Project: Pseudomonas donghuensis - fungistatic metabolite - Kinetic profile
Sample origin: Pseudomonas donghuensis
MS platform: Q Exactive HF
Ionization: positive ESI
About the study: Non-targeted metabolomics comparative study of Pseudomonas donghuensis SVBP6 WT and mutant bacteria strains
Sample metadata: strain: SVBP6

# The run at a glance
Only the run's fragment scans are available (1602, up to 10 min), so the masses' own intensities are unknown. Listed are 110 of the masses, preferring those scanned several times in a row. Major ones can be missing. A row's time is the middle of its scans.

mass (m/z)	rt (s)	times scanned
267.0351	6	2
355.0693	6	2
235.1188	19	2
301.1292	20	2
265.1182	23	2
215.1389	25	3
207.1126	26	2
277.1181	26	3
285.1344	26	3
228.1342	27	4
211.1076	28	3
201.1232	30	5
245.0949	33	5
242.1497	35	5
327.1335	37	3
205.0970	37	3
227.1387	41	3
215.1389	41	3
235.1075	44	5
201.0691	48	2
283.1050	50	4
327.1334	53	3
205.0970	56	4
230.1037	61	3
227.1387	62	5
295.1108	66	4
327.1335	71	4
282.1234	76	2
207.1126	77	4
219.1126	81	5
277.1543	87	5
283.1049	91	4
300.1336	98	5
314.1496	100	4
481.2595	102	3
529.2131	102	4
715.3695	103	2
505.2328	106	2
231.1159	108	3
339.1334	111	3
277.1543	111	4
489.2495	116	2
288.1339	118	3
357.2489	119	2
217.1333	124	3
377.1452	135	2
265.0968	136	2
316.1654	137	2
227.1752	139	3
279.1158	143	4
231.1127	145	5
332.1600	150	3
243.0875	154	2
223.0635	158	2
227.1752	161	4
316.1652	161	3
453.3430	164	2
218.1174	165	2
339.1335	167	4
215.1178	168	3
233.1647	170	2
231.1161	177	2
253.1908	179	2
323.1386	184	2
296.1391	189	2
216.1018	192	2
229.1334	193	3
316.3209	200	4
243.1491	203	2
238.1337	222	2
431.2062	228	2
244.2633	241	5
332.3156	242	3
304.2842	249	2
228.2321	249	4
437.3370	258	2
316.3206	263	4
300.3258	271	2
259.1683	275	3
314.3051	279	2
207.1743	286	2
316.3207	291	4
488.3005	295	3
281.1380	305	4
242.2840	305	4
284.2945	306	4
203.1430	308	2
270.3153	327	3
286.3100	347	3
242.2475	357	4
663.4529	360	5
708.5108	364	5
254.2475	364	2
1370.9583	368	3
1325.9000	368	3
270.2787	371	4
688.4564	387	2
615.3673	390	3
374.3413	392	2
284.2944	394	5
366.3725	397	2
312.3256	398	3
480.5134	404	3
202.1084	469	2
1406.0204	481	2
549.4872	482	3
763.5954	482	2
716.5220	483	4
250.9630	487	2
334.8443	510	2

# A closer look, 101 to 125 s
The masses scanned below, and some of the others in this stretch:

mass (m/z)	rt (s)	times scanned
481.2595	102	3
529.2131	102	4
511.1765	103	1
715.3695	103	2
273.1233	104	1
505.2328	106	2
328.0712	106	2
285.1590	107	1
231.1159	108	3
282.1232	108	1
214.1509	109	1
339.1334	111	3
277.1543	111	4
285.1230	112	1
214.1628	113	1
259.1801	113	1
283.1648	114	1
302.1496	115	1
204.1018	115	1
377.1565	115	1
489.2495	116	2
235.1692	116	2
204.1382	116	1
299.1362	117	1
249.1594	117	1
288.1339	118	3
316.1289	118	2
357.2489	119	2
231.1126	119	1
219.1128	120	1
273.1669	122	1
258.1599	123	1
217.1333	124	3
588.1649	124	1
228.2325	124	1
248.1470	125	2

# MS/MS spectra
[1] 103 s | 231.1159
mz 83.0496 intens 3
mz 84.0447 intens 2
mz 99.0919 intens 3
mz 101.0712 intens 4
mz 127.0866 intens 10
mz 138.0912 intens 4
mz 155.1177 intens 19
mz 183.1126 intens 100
Composition C10H19N2O2S+; not identified further. Class: Carboximidic acids and derivatives.
Peak assignments: 101.0712 = C4H9N2O+ (C6H10OS lost) | 127.0866 = C6H11N2O+ (C4H8OS lost) | 155.1177 = C8H15N2O+ (C2H4OS lost) | 183.1126 = C9H15N2O2+ (CH4S lost)

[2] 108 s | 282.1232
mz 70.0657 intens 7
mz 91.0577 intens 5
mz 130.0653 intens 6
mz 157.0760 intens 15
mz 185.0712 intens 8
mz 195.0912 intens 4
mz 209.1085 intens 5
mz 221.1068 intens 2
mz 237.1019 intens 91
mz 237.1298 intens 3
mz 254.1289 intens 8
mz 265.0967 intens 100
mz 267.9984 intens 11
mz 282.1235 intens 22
Composition C16H16N3O2+; not identified further.
Peak assignments: 70.0657 = C4H8N+ | 130.0653 = C9H8N+ (C7H8N2O2 lost) | 157.0760 = C10H9N2+ (C6H7NO2 lost) | 185.0712 = C11H9N2O+ (C5H7NO lost) | 195.0912 = C13H11N2+ (C3H5NO2 lost) | 237.1019 = C15H13N2O+ (CH3NO lost) | 254.1289 = C15H16N3O+ (CO lost) | 265.0967 = C16H13N2O2+ (NH3 lost) | 282.1235 = precursor

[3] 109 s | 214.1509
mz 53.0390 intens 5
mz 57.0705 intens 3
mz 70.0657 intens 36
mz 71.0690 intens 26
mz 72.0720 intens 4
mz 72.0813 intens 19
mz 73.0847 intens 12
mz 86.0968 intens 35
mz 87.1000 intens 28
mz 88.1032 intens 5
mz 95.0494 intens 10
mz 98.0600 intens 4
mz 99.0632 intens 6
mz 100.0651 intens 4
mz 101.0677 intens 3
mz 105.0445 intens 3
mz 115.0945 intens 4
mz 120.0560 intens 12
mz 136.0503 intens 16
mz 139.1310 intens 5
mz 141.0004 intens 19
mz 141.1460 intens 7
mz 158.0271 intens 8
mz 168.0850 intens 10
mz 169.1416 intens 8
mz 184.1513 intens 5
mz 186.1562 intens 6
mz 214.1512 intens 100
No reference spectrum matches. No confident formula. Precursor loses CO to 186.1562.

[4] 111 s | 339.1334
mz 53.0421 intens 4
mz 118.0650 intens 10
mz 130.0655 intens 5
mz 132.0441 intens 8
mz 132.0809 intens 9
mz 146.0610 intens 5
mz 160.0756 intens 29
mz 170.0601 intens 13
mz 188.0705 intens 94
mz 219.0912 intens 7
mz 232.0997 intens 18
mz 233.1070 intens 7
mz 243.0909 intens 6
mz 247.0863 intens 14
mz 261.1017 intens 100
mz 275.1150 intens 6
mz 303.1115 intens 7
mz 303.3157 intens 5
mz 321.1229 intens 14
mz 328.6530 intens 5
Ion C19H19N2O4+, likely [M+H]+ of C19H18N2O4; structure open.
Peak assignments: 118.0650 = C8H8N+ | 130.0655 = C9H8N+ | 132.0441 = C8H6NO+ | 132.0809 = C9H10N+ | 146.0610 = C9H8NO+ (C10H11NO3 lost) | 160.0756 = C10H10NO+ (C9H9NO3 lost) | 170.0601 = C11H8NO+ (C8H11NO3 lost) | 188.0705 = C11H10NO2+ (C8H9NO2 lost) | 219.0912 = C15H11N2+ (C4H8O4 lost) | 232.0997 = C16H12N2+• | 233.1070 = C16H13N2+ (C3H6O4 lost) | 247.0863 = C16H11N2O+ (C3H8O3 lost) | 261.1017 = C17H13N2O+ (C2H6O3 lost) | 321.1229 = C19H17N2O3+ (H2O lost)

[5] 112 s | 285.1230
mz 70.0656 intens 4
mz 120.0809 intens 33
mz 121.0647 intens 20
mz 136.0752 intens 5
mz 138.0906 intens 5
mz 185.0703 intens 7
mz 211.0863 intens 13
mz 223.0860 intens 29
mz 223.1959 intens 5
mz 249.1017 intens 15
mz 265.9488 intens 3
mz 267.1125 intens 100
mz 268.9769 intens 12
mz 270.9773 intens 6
Best ion formula, uncertain: C16H17N2O3+.
Peak assignments: 120.0809 = C8H10N+ (C8H7NO3 lost) | 121.0647 = C8H9O+ (C8H8N2O2 lost) | 136.0752 = C8H10NO+ (C8H7NO2 lost) | 138.0906 = C8H12NO+ (C8H5NO2 lost) | 185.0703 = C11H9N2O+ (C5H8O2 lost) | 211.0863 = C13H11N2O+ (C3H6O2 lost) | 223.0860 = C14H11N2O+ (C2H6O2 lost) | 249.1017 = C16H13N2O+ (2 H2O lost) | 267.1125 = C16H15N2O2+ (H2O lost)

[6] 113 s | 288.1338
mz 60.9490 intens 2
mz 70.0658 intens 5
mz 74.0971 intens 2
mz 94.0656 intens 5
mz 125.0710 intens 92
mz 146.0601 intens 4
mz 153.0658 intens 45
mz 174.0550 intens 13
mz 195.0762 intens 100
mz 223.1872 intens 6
Composition C15H18N3O3+; not identified further.
Peak assignments: 70.0658 = C4H8N+ | 94.0656 = C6H8N+ (C9H10N2O3 lost) | 125.0710 = C6H9N2O+ (C9H9NO2 lost) | 146.0601 = C9H8NO+ (C6H10N2O2 lost) | 153.0658 = C7H9N2O2+ (C8H9NO lost) | 174.0550 = C10H8NO2+ (C5H10N2O lost) | 195.0762 = C9H11N2O3+ (C6H7N lost)

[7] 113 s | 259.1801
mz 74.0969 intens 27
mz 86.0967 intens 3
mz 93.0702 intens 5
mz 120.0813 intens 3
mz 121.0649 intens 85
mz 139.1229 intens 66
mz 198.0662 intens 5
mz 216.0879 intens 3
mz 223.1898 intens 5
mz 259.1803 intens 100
Best ion formula, uncertain: C16H23N2O+.
Peak assignments: 74.0969 = C4H12N+ (C12H11NO lost) | 93.0702 = C7H9+ (C9H14N2O lost) | 120.0813 = C8H10N+ (C8H13NO lost) | 121.0649 = C8H9O+ (C8H14N2 lost) | 139.1229 = C8H15N2+ (C8H8O lost) | 259.1803 = precursor

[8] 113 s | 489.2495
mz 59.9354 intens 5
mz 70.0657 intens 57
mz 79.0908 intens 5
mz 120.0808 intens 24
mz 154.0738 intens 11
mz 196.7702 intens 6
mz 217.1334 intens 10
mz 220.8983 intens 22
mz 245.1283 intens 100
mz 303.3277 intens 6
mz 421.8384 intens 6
Composition C28H33N4O4+; not identified further. Class: Carboxylic acids and derivatives.
Peak assignments: 70.0657 = C4H8N+ | 120.0808 = C8H10N+ | 154.0738 = C7H10N2O2+• | 217.1334 = C13H17N2O+ | 245.1283 = C14H17N2O2+

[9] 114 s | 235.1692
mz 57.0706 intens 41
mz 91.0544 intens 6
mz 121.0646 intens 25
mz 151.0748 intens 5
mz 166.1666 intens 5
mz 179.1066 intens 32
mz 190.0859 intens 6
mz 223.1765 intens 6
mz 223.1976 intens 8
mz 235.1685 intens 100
Ion C15H23O2+, likely [M+H]+ of C15H22O2; structure open.
Structure candidates for C15H22O2 [M+H]+, most likely first: 3,5-Ditert-butyl-4-hydroxybenzaldehyde, CC(C)(C)c1cc(C=O)cc(C(C)(C)C)c1O, p=0.11 | other, p=0.89
Peak assignments: 57.0706 = C4H9+ (C11H14O2 lost) | 91.0544 = C7H7+ (C8H16O2 lost) | 121.0646 = C8H9O+ (C7H14O lost) | 151.0748 = C9H11O2+ (C6H12 lost) | 179.1066 = C11H15O2+ (C4H8 lost) | 235.1685 = precursor

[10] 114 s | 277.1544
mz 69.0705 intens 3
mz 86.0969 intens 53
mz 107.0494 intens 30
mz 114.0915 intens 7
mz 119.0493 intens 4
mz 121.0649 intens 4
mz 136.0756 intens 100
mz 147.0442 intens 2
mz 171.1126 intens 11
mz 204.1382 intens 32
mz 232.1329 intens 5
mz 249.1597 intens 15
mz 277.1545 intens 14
Neutral formula C15H20N2O3 ([M+H]+); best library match Cyclo(Tyr-Leu), SMILES O=C1NC(Cc2ccc(O)cc2)C(=O)NC1CC(C)C. Isomers are not excluded. (Organic acids and derivatives > Carboxylic acids and derivatives).
Peak assignments: 69.0705 = C5H9+ | 86.0969 = C5H12N+ (C10H9NO3 lost) | 107.0494 = C7H7O+ (C8H14N2O2 lost) | 114.0915 = C6H12NO+ (C9H9NO2 lost) | 119.0493 = C8H7O+ (C7H14N2O2 lost) | 121.0649 = C8H9O+ (C7H12N2O2 lost) | 136.0756 = C8H10NO+ (C7H11NO2 lost) | 147.0442 = C9H7O2+ (C6H14N2O lost) | 171.1126 = C8H15N2O2+ (C7H6O lost) | 204.1382 = C13H18NO+ (C2H3NO2 lost) | 232.1329 = C14H18NO2+ (CH3NO lost) | 249.1597 = C14H21N2O2+ (CO lost) | 277.1545 = precursor

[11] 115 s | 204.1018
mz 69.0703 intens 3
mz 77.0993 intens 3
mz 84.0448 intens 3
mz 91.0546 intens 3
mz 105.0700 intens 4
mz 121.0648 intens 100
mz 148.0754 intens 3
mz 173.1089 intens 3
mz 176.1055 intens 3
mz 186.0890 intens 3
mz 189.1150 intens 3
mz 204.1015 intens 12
Composition C12H14NO2+; not identified further.
Peak assignments: 121.0648 = C8H9O+ (C4H5NO lost) | 204.1015 = precursor

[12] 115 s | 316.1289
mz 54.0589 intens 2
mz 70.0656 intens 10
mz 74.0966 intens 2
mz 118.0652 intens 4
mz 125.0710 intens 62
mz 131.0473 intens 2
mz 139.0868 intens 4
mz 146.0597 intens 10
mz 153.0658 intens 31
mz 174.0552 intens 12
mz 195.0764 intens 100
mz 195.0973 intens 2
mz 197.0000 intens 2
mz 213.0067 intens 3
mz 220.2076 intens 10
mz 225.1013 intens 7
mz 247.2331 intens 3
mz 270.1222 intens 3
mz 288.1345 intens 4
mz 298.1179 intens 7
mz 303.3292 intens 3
Ion C16H18N3O4+, likely [M+H]+ of C16H17N3O4; structure open.
Structure candidates for C16H17N3O4 [M+H]+, most likely first: Asperochramide D, O=C1NC(CC2(O)C(=O)Nc3ccccc32)C(=O)N2CCCC12, p=0.08 | O=CNc1ccccc1C(=O)CC1NC(=O)C2CCCN2C1=O (in silico), p=0.04 | other, p=0.88
Peak assignments: 70.0656 = C4H8N+ | 125.0710 = C6H9N2O+ (C10H9NO3 lost) | 146.0597 = C9H8NO+ (C7H10N2O3 lost) | 153.0658 = C7H9N2O2+ (C9H9NO2 lost) | 174.0552 = C10H8NO2+ (C6H10N2O2 lost) | 195.0764 = C9H11N2O3+ (C7H7NO lost) | 298.1179 = C16H16N3O3+ (H2O lost)

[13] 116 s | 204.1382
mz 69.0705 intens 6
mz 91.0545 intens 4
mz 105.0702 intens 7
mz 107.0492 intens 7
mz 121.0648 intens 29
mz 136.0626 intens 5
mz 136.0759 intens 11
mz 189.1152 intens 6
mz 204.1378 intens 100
Composition C13H18NO+; not identified further.
Peak assignments: 69.0705 = C5H9+ (C8H9NO lost) | 91.0545 = C7H7+ (C6H11NO lost) | 105.0702 = C8H9+ (C5H9NO lost) | 107.0492 = C7H7O+ (C6H11N lost) | 121.0648 = C8H9O+ (C5H9N lost) | 136.0759 = C8H10NO+ (C5H8 lost) | 189.1152 = C12H15NO+• | 204.1378 = precursor

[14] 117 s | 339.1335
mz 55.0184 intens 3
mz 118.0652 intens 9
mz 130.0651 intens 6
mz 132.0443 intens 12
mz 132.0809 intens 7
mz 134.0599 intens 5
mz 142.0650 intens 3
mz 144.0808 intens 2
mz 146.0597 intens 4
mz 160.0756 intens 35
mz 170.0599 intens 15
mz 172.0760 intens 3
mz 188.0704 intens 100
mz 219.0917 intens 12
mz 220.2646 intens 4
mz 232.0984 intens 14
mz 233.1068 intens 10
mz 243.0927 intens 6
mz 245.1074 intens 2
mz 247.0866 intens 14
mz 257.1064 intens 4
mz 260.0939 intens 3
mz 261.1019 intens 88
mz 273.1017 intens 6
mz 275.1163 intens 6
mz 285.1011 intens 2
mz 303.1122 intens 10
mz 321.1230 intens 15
Ion C19H19N2O4+, likely [M+H]+ of C19H18N2O4; structure open.
Peak assignments: 118.0652 = C8H8N+ | 130.0651 = C9H8N+ | 132.0443 = C8H6NO+ | 132.0809 = C9H10N+ | 134.0599 = C8H8NO+ | 160.0756 = C10H10NO+ (C9H9NO3 lost) | 170.0599 = C11H8NO+ (C8H11NO3 lost) | 188.0704 = C11H10NO2+ (C8H9NO2 lost) | 219.0917 = C15H11N2+ (C4H8O4 lost) | 233.1068 = C16H13N2+ (C3H6O4 lost) | 243.0927 = C17H11N2+ | 247.0866 = C16H11N2O+ (C3H8O3 lost) | 261.1019 = C17H13N2O+ (C2H6O3 lost) | 273.1017 = C18H13N2O+ | 303.1122 = C19H15N2O2+ (2 H2O lost) | 321.1230 = C19H17N2O3+ (H2O lost)

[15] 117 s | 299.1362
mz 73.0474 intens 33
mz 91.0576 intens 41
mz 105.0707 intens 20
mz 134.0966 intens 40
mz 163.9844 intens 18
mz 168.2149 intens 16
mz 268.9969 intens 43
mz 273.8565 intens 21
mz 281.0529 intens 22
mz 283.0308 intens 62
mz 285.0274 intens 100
Composition C15H20N2NaO3+; not identified further. This ion alone may not settle the call.

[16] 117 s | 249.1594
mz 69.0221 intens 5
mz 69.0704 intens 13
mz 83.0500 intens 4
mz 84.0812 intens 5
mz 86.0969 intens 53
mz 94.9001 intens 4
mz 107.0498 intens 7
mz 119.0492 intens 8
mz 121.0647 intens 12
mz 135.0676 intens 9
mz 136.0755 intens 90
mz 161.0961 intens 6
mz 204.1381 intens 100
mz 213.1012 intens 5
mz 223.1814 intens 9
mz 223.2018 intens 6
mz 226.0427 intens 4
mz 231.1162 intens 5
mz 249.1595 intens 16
Best ion formula, uncertain: C14H21N2O2+. Class: Carboxylic acids and derivatives.
Peak assignments: 69.0704 = C5H9+ (C9H12N2O2 lost) | 83.0500 = C5H7O+ (C9H14N2O lost) | 84.0812 = C5H10N+ (C9H11NO2 lost) | 86.0969 = C5H12N+ (C9H9NO2 lost) | 107.0498 = C7H7O+ (C7H14N2O lost) | 119.0492 = C8H7O+ (C6H14N2O lost) | 121.0647 = C8H9O+ (C6H12N2O lost) | 136.0755 = C8H10NO+ (C6H11NO lost) | 161.0961 = C11H13O+ (C3H8N2O lost) | 204.1381 = C13H18NO+ (CH3NO lost) | 249.1595 = precursor

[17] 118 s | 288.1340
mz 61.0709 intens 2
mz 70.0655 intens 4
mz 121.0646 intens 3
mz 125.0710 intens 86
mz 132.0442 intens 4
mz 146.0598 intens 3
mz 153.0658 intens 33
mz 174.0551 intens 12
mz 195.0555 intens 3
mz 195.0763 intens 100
Composition C15H18N3O3+; not identified further.
Peak assignments: 125.0710 = C6H9N2O+ (C9H9NO2 lost) | 153.0658 = C7H9N2O2+ (C8H9NO lost) | 174.0551 = C10H8NO2+ (C5H10N2O lost) | 195.0763 = C9H11N2O3+ (C6H7N lost)

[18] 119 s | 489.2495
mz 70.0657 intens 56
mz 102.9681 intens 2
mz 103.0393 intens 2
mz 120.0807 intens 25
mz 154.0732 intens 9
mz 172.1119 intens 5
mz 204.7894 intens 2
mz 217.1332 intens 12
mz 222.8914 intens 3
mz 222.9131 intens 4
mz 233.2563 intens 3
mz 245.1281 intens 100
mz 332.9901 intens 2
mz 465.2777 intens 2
Composition C28H33N4O4+; not identified further. Class: Carboxylic acids and derivatives.
Peak assignments: 70.0657 = C4H8N+ | 120.0807 = C8H10N+ | 172.1119 = C12H14N+ | 217.1332 = C13H17N2O+ | 245.1281 = C14H17N2O2+

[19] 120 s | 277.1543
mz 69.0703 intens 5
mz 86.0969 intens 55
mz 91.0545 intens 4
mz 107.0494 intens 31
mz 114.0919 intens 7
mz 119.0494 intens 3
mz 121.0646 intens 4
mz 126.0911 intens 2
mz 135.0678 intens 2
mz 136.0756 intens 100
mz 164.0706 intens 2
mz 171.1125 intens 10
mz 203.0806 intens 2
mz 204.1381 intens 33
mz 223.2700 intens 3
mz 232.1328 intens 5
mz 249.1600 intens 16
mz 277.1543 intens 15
Putatively Cyclo(Tyr-Leu) (C15H20N2O3, [M+H]+): C1(=O)NC(CC(C)C)C(=O)NC1Cc1ccc(O)cc1 Regioisomers cannot be ruled out by MS2. Compound class: Organic acids and derivatives / Carboxylic acids and derivatives.
Peak assignments: 69.0703 = C5H9+ | 86.0969 = C5H12N+ (C10H9NO3 lost) | 91.0545 = C7H7+ (C8H14N2O3 lost) | 107.0494 = C7H7O+ (C8H14N2O2 lost) | 114.0919 = C6H12NO+ (C9H9NO2 lost) | 119.0494 = C8H7O+ (C7H14N2O2 lost) | 121.0646 = C8H9O+ (C7H12N2O2 lost) | 126.0911 = C7H12NO+ (C8H9NO2 lost) | 136.0756 = C8H10NO+ (C7H11NO2 lost) | 164.0706 = C9H10NO2+ (C6H11NO lost) | 171.1125 = C8H15N2O2+ (C7H6O lost) | 204.1381 = C13H18NO+ (C2H3NO2 lost) | 232.1328 = C14H18NO2+ (CH3NO lost) | 249.1600 = C14H21N2O2+ (CO lost) | 277.1543 = precursor

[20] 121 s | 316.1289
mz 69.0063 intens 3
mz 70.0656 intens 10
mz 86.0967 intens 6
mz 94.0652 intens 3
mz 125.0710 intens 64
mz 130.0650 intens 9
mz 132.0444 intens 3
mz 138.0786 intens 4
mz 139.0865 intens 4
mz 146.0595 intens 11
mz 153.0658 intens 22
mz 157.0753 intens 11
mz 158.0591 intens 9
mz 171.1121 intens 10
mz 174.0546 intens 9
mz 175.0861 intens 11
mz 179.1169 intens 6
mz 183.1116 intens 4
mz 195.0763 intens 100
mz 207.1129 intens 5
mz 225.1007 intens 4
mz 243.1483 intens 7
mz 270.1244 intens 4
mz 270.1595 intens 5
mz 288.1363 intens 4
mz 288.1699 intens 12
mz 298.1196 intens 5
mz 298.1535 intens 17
Ion C16H18N3O4+, likely [M+H]+ of C16H17N3O4; structure open.
Structure candidates for C16H17N3O4 [M+H]+, most likely first: Asperochramide D, O=C1NC(CC2(O)C(=O)Nc3ccccc32)C(=O)N2CCCC12, p=0.08 | O=CNc1ccccc1C(=O)CC1NC(=O)C2CCCN2C1=O (in silico), p=0.04 | other, p=0.88
Peak assignments: 70.0656 = C4H8N+ | 86.0967 = C5H12N+ | 125.0710 = C6H9N2O+ (C10H9NO3 lost) | 130.0650 = C9H8N+ (C7H10N2O4 lost) | 146.0595 = C9H8NO+ (C7H10N2O3 lost) | 153.0658 = C7H9N2O2+ (C9H9NO2 lost) | 157.0753 = C10H9N2+ (C6H9NO4 lost) | 174.0546 = C10H8NO2+ (C6H10N2O2 lost) | 175.0861 = C10H11N2O+ (C6H7NO3 lost) | 195.0763 = C9H11N2O3+ (C7H7NO lost) | 207.1129 = C11H15N2O2+ (C5H3NO2 lost) | 270.1244 = C15H16N3O2+ (CH2O2 lost) | 298.1196 = C16H16N3O3+ (H2O lost)

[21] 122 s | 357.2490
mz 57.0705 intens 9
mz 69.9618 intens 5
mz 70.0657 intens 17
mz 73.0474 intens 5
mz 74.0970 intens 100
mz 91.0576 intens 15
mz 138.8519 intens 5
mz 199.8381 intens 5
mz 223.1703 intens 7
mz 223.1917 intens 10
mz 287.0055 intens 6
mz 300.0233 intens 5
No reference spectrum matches. Ranked ion formulas (unconfirmed): C17H33N4O4+ 0.15. Fragments with one fitting formula: 74.0970 C4H12N+, 70.0657 C4H8N+. Often a marker: 70.0657 (proline immonium); isomers are possible.

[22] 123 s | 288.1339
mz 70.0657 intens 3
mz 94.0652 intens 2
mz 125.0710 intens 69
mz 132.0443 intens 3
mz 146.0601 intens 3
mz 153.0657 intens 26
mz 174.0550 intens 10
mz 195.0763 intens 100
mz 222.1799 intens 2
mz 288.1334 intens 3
Composition C15H18N3O3+; not identified further.
Peak assignments: 125.0710 = C6H9N2O+ (C9H9NO2 lost) | 153.0657 = C7H9N2O2+ (C8H9NO lost) | 174.0550 = C10H8NO2+ (C5H10N2O lost) | 195.0763 = C9H11N2O3+ (C6H7N lost) | 288.1334 = precursor

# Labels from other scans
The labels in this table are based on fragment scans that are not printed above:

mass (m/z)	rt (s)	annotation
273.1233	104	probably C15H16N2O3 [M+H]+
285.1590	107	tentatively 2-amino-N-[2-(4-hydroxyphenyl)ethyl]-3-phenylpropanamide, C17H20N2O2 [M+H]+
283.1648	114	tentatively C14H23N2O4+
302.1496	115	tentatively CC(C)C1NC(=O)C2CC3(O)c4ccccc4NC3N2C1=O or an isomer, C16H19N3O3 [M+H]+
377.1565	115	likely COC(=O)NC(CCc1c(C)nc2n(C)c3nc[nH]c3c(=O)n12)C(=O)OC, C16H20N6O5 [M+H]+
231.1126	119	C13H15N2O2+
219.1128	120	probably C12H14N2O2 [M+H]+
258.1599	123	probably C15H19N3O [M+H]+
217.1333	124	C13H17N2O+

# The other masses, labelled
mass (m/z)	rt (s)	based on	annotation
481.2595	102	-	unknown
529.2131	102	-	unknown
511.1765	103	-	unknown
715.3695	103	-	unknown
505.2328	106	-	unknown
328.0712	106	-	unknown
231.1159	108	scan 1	C10H19N2O2S+
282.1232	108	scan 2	C16H16N3O2+
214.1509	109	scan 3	unknown
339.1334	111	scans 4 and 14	probably C19H18N2O4 [M+H]+
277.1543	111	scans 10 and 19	putatively Cyclo(Tyr-Leu) or an isomer, C15H20N2O3 [M+H]+
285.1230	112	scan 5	tentatively C16H17N2O3+
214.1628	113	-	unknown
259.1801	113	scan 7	tentatively C16H23N2O+
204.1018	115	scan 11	C12H14NO2+
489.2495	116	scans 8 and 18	C28H33N4O4+
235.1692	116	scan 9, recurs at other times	probably C15H22O2 [M+H]+ (perhaps background, or a peak's tail)
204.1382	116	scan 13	C13H18NO+
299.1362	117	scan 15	probably C15H20N2NaO3+
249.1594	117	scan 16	tentatively C14H21N2O2+
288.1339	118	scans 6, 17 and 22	C15H18N3O3+
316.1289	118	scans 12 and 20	probably C16H17N3O4 [M+H]+
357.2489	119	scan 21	unknown
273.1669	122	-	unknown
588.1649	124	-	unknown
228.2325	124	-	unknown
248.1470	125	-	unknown